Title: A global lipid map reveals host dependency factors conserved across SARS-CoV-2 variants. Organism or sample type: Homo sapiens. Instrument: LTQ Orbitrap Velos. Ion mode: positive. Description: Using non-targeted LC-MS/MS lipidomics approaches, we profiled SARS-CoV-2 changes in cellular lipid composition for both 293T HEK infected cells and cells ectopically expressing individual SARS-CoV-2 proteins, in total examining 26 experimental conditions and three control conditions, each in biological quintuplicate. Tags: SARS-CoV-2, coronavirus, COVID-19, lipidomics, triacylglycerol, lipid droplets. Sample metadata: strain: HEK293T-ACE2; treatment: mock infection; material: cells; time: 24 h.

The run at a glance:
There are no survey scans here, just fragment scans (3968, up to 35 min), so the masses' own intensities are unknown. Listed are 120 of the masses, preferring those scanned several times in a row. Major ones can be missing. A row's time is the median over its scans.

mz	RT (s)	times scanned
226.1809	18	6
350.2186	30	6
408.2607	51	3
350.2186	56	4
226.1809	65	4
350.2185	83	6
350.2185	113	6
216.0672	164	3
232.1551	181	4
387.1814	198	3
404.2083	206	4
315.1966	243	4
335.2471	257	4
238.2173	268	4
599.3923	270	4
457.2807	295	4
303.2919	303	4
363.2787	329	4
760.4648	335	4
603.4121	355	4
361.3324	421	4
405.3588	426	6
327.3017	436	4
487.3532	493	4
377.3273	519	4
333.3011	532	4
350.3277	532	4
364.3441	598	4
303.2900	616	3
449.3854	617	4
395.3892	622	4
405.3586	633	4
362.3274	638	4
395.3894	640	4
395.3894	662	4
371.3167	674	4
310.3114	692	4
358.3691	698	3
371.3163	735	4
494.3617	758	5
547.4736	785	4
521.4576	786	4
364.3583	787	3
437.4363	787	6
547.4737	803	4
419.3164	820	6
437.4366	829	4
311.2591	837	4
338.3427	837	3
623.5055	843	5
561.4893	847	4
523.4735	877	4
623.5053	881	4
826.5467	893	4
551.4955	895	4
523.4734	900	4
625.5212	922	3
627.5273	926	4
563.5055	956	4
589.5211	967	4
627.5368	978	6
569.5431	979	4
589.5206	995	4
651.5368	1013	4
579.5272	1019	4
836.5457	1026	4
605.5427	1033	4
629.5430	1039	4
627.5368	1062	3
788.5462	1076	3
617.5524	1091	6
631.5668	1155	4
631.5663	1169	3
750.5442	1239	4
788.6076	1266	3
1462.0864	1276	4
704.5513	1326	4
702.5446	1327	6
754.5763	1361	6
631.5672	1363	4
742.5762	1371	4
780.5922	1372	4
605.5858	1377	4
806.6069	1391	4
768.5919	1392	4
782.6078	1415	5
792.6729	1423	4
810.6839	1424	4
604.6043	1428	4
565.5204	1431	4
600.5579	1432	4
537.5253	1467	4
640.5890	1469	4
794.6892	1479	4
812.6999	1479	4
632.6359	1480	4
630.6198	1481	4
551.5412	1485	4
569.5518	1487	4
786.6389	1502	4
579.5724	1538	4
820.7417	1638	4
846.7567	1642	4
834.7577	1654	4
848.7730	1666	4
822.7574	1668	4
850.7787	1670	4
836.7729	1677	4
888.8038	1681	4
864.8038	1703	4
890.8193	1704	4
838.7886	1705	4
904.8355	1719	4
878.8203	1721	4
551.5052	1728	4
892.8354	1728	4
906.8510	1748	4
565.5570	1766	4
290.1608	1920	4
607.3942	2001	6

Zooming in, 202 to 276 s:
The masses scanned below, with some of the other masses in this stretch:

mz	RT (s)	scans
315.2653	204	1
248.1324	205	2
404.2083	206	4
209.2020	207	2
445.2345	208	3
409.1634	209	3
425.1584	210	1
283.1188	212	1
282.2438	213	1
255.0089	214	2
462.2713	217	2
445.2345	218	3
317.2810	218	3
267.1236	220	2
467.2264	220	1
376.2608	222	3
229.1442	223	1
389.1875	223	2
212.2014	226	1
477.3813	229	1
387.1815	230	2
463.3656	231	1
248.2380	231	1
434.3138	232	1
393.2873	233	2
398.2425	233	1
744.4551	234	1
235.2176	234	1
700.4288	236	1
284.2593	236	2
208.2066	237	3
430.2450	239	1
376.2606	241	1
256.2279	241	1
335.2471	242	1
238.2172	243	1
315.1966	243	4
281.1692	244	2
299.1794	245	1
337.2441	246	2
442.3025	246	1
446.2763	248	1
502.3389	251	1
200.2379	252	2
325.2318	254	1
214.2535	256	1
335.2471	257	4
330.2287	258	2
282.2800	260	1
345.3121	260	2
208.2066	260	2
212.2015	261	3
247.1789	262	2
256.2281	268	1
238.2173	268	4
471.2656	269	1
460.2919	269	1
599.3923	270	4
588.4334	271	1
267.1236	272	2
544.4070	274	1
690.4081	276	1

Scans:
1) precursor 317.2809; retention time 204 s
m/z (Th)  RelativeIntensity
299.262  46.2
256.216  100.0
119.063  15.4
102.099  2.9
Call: Likely formula C17H36N2O3 ([M+H]+, ion C17H37N2O3+). This scan alone may not settle the call. Estimated probability 0.79.
Structure candidates for C17H36N2O3 [M+H]+, most likely first: 0.06 O=C(CCCCCCCCCCCO)NCCCNCCO (in silico); 0.06 CCCCCCCCCC(O)CC(=O)NCCCNCCO (in silico); 0.88 other

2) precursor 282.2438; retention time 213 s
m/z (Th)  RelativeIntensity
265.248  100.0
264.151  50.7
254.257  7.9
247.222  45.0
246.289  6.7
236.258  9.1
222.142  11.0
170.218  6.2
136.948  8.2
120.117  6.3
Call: Tentative composition C17H32NO2+. Some main peaks are unassigned, so the spectrum may be mixed.

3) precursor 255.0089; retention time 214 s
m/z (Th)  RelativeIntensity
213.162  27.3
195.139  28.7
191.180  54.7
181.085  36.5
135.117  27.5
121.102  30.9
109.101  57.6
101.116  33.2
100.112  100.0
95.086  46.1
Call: Tentative composition C10H11N2S3+. This scan alone may not settle the call.

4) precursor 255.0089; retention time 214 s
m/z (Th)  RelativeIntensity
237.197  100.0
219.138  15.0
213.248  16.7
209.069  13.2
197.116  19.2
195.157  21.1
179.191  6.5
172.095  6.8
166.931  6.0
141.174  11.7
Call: Tentative composition C10H11N2S3+. This scan alone may not settle the call. Some main peaks are unassigned, so the spectrum may be mixed.

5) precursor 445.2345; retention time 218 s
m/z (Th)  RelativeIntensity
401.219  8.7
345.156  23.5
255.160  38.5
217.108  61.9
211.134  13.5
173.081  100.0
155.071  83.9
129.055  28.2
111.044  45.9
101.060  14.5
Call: Small ions: 155.071 C8H11O3+, 129.055 C6H9O3+, 111.044 C6H7O2+, 101.060 C5H9O2+. Tentative formulas, best first: C24H33N2O6+, score 0.47.

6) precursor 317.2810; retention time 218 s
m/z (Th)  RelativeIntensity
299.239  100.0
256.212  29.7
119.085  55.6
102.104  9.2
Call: The ion is C17H37N2O3+. This scan alone may not settle the call. Some main peaks are unassigned, so the spectrum may be mixed.

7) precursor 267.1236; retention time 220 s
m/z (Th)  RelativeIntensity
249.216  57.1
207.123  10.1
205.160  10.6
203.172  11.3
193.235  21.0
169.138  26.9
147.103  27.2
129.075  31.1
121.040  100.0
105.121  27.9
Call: Tentative composition C14H19O5+. This scan alone may not settle the call. Some main peaks are unassigned, so the spectrum may be mixed.

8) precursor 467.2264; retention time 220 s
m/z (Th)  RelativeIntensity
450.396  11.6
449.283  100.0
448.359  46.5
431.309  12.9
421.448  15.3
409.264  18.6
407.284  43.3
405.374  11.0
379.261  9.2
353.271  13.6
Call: Tentative composition C22H36NaO9+. This ion alone may not settle the call. Some main peaks are unassigned, so the spectrum may be mixed.

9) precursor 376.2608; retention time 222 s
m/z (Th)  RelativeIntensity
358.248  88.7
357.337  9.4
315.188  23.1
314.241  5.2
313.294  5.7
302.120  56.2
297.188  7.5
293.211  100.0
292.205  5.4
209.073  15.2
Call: Tentative composition C21H34N3O3+. This scan alone may not settle the call.

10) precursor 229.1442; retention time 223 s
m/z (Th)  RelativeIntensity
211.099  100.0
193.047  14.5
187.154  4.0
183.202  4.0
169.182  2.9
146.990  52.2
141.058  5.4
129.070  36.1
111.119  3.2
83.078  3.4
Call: The ion is C12H21O4+. This scan alone may not settle the call. Some main peaks are unassigned, so the spectrum may be mixed.

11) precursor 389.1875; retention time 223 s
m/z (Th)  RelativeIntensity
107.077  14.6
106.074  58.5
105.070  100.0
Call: Small ions: 105.070 C8H9+. Tentative formulas, best first: C24H25N2O3+, score 0.52. The first would be C24H24N2O3 as [M+H]+.

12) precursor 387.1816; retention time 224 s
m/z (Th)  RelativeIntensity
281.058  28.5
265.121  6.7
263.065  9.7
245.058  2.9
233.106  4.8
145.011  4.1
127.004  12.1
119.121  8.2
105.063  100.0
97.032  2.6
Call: Tentative composition C22H27O6+. This ion alone may not settle the call. Some main peaks are unassigned, so the spectrum may be mixed.

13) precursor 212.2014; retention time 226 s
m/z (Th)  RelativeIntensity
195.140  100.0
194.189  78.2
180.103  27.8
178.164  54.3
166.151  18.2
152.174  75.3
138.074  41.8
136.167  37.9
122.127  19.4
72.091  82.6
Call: Tentative composition C13H26NO+. Some main peaks are unassigned, so the spectrum may be mixed.

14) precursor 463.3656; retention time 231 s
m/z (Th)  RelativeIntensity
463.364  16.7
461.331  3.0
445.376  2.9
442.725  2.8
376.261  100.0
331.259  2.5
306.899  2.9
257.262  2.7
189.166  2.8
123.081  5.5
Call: Small ions: 123.081 C8H11O+. Tentative formulas, best first: C26H47N4O3+, score 0.19.

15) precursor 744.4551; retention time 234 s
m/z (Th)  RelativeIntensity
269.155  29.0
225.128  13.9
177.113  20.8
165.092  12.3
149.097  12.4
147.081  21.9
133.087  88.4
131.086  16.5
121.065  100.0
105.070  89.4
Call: Likely formula C38H62O13 ([M+NH4]+, ion C38H66NO13+). Estimated probability 0.86.
Structure candidates for C38H62O13 [M+NH4]+, most likely first: 0.09 OCCOCCOCCOCCOCCOCCOCCOCCOCCOCCOCCOCCOc1ccc(CCc2ccccc2)cc1 (in silico); 0.04 CC(c1ccccc1)c1ccc(OCCOCCOCCOCCOCCOCCOCCOCCOCCOCCOCCOCCO)cc1 (in silico); 0.03 OCCOCCOCCOCCOCCOCCOCCOCCOCCOCCOCCOCCOc1ccccc1CCc1ccccc1 (in silico); 0.84 other
Peak assignments: 269.155 C18H21O2+; 225.128 C16H17O+; 177.113 C8H17O4+; 165.092 C10H13O2+; 149.097 C10H13O+; 147.081 C10H11O+; 133.087 C6H13O3+; 131.086 C10H11+; 121.065 C8H9O+; 105.070 C8H9+

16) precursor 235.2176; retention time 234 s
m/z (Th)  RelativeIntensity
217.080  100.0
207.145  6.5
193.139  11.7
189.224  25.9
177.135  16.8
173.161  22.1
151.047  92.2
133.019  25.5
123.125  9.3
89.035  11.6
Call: Tentative composition C15H27N2+. This scan alone may not settle the call. Some main peaks are unassigned, so the spectrum may be mixed.

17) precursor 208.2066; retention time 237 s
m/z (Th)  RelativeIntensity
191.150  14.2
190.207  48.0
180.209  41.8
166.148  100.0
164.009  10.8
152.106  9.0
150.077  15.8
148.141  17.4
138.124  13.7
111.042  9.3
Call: Tentative composition C14H26N+. Some main peaks are unassigned, so the spectrum may be mixed.

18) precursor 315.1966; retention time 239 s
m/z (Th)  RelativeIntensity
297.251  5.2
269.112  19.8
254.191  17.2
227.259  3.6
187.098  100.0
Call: The ion is C20H27O3+. This scan alone may not settle the call. Some main peaks are unassigned, so the spectrum may be mixed.

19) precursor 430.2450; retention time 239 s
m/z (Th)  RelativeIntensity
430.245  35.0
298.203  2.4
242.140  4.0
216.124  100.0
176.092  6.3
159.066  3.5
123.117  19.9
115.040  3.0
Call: Tentatively COC(=O)CCC(=O)OCCN1C(C)(C)CC(OC(=O)CCC(=O)OC)CC1(C)C (C21H35NO8, [M+H]+). Estimated probability 0.69.
Structure candidates for C21H35NO8 [M+H]+, most likely first: 0.69 COC(=O)CCC(=O)OCCN1C(C)(C)CC(OC(=O)CCC(=O)OC)CC1(C)C; 0.03 CC1(C)CC(OC(=O)CCCC(=O)O)CC(C)(C)N1CCOC(=O)CCCC(=O)O (in silico); 0.28 other
Peak assignments: 430.245 C21H36NO8+ precursor; 242.140 C12H20NO4+ loss of C9H16O4; 216.124 C10H18NO4+; 176.092 C7H14NO4+; 123.117 C9H15+

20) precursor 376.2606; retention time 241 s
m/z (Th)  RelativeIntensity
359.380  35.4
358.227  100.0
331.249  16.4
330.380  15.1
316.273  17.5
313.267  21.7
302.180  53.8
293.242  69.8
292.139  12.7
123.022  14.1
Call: Unassigned.

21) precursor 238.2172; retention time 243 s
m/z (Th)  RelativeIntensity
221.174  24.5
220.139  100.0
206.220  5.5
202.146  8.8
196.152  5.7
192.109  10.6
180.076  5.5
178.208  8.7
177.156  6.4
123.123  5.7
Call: The ion is C15H28NO+. This ion alone may not settle the call. Some main peaks are unassigned, so the spectrum may be mixed.

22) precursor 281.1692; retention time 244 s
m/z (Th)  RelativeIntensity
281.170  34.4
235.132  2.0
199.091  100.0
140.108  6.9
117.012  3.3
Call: Likely formula C15H24N2OS ([M+H]+, ion C15H25N2OS+). Estimated probability 0.85.
Structure candidates for C15H24N2OS [M+H]+, most likely first: 0.37 1,3-dicyclohexyl-2-sulfanylideneimidazolidin-4-one, O=C1CN(C2CCCCC2)C(=S)N1C1CCCCC1; 0.21 5-cyclohexyl-2-(cyclohexylamino)-1,3-thiazol-4-ol, Oc1nc(NC2CCCCC2)sc1C1CCCCC1; 0.03 O=C1C(C2CCCCC2)NC(=S)N1C1CCCCC1 (in silico); 0.39 other
Peak assignments: 281.170 C15H25N2OS+ precursor; 199.091 C9H15N2OS+ loss of C6H10; 140.108 C8H14NO+ loss of C7H11NS

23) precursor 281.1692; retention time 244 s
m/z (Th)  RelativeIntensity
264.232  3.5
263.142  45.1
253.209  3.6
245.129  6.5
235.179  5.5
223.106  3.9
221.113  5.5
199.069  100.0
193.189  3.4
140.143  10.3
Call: Tentative composition C15H25N2OS+. This scan alone may not settle the call. Some main peaks are unassigned, so the spectrum may be mixed.

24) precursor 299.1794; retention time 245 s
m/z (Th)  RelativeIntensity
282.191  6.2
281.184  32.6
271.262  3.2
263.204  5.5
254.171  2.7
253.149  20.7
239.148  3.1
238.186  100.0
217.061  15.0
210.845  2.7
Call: Tentative composition C15H27N2O2S+. This ion alone may not settle the call. Some main peaks are unassigned, so the spectrum may be mixed.

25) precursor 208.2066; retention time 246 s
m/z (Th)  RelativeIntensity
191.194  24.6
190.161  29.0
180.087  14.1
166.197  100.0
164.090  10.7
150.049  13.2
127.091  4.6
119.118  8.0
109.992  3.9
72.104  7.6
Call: Tentative composition C14H26N+. Some main peaks are unassigned, so the spectrum may be mixed.

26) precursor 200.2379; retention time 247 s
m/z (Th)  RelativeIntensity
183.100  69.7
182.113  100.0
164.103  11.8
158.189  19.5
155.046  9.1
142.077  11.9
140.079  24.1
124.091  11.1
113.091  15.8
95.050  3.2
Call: Tentative composition C13H30N+. Some main peaks are unassigned, so the spectrum may be mixed.

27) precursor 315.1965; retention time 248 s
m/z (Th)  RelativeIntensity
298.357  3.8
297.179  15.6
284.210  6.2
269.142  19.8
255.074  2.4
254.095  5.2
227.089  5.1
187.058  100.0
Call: The ion is C20H27O3+. This scan alone may not settle the call. Some main peaks are unassigned, so the spectrum may be mixed.

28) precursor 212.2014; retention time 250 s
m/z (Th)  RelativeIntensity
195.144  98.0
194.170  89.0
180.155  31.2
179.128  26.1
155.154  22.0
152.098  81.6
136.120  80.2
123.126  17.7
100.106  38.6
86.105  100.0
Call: Tentative composition C13H26NO+. Some main peaks are unassigned, so the spectrum may be mixed.

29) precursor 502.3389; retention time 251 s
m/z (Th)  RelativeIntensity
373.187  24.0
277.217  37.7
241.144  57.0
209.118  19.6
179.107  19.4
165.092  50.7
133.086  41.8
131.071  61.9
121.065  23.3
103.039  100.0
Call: Tentatively CC(C)(C)CC(C)(C)c1ccc(OCCOCCOCCOCCOCCOCC(=O)O)cc1 (C26H44O8, [M+NH4]+). Estimated probability 0.56.
Structure candidates for C26H44O8 [M+NH4]+, most likely first: 0.56 CC(C)(C)CC(C)(C)c1ccc(OCCOCCOCCOCCOCCOCC(=O)O)cc1; 0.12 CCCCCCCCc1ccc(OCCOCCOCCOCCOCCOCC(=O)O)cc1; 0.03 CCCCCC(C)(C)c1ccc(OCCOCCOCCOCCOCCOCC(=O)O)cc1; 0.29 other
Peak assignments: 373.187 C18H29O8+ loss of C8H19N; 277.217 C18H29O2+; 241.144 C13H21O4+; 209.118 C12H17O3+; 179.107 C11H15O2+; 165.092 C10H13O2+; 133.086 C6H13O3+; 131.071 C6H11O3+; 121.065 C8H9O+; 103.039 C4H7O3+

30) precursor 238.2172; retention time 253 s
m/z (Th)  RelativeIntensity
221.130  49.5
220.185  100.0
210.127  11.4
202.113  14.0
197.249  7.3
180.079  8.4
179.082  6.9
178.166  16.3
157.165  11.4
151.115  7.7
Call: Tentative composition C15H28NO+. This scan alone may not settle the call. Some main peaks are unassigned, so the spectrum may be mixed.

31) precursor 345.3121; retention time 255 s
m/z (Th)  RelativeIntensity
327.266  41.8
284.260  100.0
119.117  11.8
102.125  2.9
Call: Tentative composition C19H41N2O3+. This scan alone may not settle the call. Estimated probability 0.71.
Peak assignments: 284.260 C17H34NO2+ loss of C2H7NO; 119.117 C5H15N2O+

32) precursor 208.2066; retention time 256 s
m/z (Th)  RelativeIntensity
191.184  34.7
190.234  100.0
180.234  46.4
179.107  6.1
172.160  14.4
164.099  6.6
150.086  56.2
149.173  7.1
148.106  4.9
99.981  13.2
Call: Tentative composition C14H26N+. Some main peaks are unassigned, so the spectrum may be mixed.

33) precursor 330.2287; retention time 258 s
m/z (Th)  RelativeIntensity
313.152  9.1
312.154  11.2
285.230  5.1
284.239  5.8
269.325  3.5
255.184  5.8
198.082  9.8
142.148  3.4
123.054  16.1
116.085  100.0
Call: The ion is C17H32NO5+. This scan alone may not settle the call. Some main peaks are unassigned, so the spectrum may be mixed.

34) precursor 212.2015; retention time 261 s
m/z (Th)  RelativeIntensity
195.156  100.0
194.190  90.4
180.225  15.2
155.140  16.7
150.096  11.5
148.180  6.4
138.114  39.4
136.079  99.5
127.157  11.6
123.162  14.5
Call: Tentative composition C13H26NO+. Some main peaks are unassigned, so the spectrum may be mixed.

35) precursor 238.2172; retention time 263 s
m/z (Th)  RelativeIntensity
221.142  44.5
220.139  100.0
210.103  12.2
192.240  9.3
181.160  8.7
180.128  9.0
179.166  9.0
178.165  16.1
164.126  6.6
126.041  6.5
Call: Tentative composition C15H28NO+. This scan alone may not settle the call. Some main peaks are unassigned, so the spectrum may be mixed.

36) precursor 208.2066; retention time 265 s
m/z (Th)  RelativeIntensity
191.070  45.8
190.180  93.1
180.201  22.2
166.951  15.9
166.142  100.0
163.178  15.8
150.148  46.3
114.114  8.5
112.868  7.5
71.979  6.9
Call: Tentative composition C14H26N+. Some main peaks are unassigned, so the spectrum may be mixed.

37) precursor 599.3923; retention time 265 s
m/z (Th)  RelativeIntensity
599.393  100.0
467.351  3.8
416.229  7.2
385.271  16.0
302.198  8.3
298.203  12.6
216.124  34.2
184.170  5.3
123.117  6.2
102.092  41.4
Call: Tentative formulas, best first: C31H55N2O9+, score 0.66. Assuming C31H55N2O9+: assigned product ions: 467.351 C26H47N2O5+, 416.229 C20H34NO8+, 385.271 C20H37N2O5+, 302.198 C15H28NO5+, 298.203 C16H28NO4+, 216.124 C10H18NO4+, 184.170 C11H22NO+, 123.117 C9H15+, 102.092 C5H12NO+.

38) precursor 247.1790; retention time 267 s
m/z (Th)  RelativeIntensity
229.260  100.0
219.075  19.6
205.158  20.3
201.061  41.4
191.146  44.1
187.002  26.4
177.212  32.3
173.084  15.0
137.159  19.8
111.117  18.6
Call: Tentative composition C13H24N2NaO+. This ion alone may not settle the call. Some main peaks are unassigned, so the spectrum may be mixed.

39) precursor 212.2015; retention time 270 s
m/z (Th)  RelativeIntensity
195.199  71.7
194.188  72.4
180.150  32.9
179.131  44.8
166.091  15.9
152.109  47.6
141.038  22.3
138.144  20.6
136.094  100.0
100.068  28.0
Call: Tentative composition C13H26NO+. Some main peaks are unassigned, so the spectrum may be mixed.

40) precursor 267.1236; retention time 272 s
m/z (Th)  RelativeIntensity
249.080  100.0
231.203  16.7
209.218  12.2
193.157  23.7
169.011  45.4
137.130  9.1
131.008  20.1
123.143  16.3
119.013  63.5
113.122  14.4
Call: The ion is C14H19O5+. This scan alone may not settle the call. Some main peaks are unassigned, so the spectrum may be mixed.

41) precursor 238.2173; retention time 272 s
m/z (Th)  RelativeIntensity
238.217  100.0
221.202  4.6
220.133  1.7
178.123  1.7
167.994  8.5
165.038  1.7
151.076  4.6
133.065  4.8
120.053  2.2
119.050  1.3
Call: Tentative composition C15H28NO+. This ion alone may not settle the call.

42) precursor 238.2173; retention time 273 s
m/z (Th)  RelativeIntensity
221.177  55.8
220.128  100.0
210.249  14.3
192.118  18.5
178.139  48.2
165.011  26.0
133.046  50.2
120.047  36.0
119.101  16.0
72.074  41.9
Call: Tentative composition C15H28NO+. This ion alone may not settle the call. Some main peaks are unassigned, so the spectrum may be mixed.

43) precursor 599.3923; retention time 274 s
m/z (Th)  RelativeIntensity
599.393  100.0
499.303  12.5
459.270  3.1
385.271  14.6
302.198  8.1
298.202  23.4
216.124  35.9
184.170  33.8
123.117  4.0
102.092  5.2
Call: Tentative formulas, best first: C31H55N2O9+, score 0.75. Assuming C31H55N2O9+: assigned product ions: 499.303 C25H43N2O8+, 385.271 C20H37N2O5+, 302.198 C15H28NO5+, 298.202 C16H28NO4+, 216.124 C10H18NO4+, 184.170 C11H22NO+, 123.117 C9H15+, 102.092 C5H12NO+.

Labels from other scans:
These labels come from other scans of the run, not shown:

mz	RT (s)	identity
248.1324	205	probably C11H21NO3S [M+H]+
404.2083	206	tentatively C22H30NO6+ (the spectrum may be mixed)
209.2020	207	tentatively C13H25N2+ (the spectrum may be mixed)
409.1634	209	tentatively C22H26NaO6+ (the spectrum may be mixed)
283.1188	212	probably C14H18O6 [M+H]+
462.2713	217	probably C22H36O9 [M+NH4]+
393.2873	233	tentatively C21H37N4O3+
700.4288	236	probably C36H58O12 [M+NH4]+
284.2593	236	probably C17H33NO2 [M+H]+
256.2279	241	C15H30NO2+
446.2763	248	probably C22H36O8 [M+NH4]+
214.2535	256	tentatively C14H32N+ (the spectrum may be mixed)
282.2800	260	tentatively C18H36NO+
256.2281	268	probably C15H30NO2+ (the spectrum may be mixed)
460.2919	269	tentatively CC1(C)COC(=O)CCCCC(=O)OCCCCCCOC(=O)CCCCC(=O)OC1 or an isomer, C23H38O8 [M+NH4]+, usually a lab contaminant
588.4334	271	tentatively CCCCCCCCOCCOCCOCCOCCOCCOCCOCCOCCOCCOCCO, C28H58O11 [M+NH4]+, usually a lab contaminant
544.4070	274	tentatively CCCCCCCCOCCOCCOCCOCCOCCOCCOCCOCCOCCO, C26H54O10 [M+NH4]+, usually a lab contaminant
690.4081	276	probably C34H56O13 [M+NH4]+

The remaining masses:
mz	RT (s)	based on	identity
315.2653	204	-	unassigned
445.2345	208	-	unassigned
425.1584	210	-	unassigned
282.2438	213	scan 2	tentatively C17H32NO2+ (the spectrum may be mixed)
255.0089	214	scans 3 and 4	tentatively C10H11N2S3+
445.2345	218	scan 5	unassigned
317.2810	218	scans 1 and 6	probably C17H36N2O3 [M+H]+
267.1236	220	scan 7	tentatively C14H19O5+ (the spectrum may be mixed)
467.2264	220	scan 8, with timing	probably [M+Na]+ of the molecule that gives 462.2713 (C22H36O9)
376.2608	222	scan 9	tentatively C21H34N3O3+
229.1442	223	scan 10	probably C12H21O4+ (the spectrum may be mixed)
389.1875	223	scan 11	unassigned
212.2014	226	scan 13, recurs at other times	tentatively C13H26NO+ (the spectrum may be mixed) (perhaps background, or a peak's tail)
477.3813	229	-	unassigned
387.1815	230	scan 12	tentatively C22H27O6+ (the spectrum may be mixed)
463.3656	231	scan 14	unassigned
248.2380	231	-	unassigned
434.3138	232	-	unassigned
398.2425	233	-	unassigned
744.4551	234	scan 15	probably C38H62O13 [M+NH4]+
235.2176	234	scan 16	tentatively C15H27N2+ (the spectrum may be mixed)
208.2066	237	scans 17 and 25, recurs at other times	tentatively C14H26N+ (the spectrum may be mixed) (perhaps background, or a peak's tail)
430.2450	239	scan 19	tentatively COC(=O)CCC(=O)OCCN1C(C)(C)CC(OC(=O)CCC(=O)OC)CC1(C)C, C21H35NO8 [M+H]+, usually a lab contaminant
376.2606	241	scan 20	unassigned
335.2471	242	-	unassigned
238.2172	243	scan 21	probably C15H28NO+ (the spectrum may be mixed)
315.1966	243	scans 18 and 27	probably C20H27O3+ (the spectrum may be mixed)
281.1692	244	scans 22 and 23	probably C15H24N2OS [M+H]+
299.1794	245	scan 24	tentatively C15H27N2O2S+ (the spectrum may be mixed)
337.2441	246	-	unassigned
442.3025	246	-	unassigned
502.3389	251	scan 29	tentatively CC(C)(C)CC(C)(C)c1ccc(OCCOCCOCCOCCOCCOCC(=O)O)cc1, C26H44O8 [M+NH4]+, usually a lab contaminant
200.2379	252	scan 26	tentatively C13H30N+ (the spectrum may be mixed)
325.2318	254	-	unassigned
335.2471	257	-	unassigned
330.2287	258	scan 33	probably C17H32NO5+ (the spectrum may be mixed)
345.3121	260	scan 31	tentatively C19H41N2O3+
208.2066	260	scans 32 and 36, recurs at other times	tentatively C14H26N+ (the spectrum may be mixed) (perhaps background, or a peak's tail)
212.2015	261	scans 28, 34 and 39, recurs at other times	tentatively C13H26NO+ (the spectrum may be mixed) (perhaps background, or a peak's tail)
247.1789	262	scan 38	tentatively C13H24N2NaO+ (the spectrum may be mixed)
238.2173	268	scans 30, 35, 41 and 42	tentatively C15H28NO+ (the spectrum may be mixed)
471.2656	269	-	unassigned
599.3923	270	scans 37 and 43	unassigned
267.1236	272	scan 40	probably C14H19O5+ (the spectrum may be mixed)

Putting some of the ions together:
- At 217 s, 2 masses probably come from one molecule, C22H36O9: 462.2713 [M+NH4]+ and 467.2264 [M+Na]+.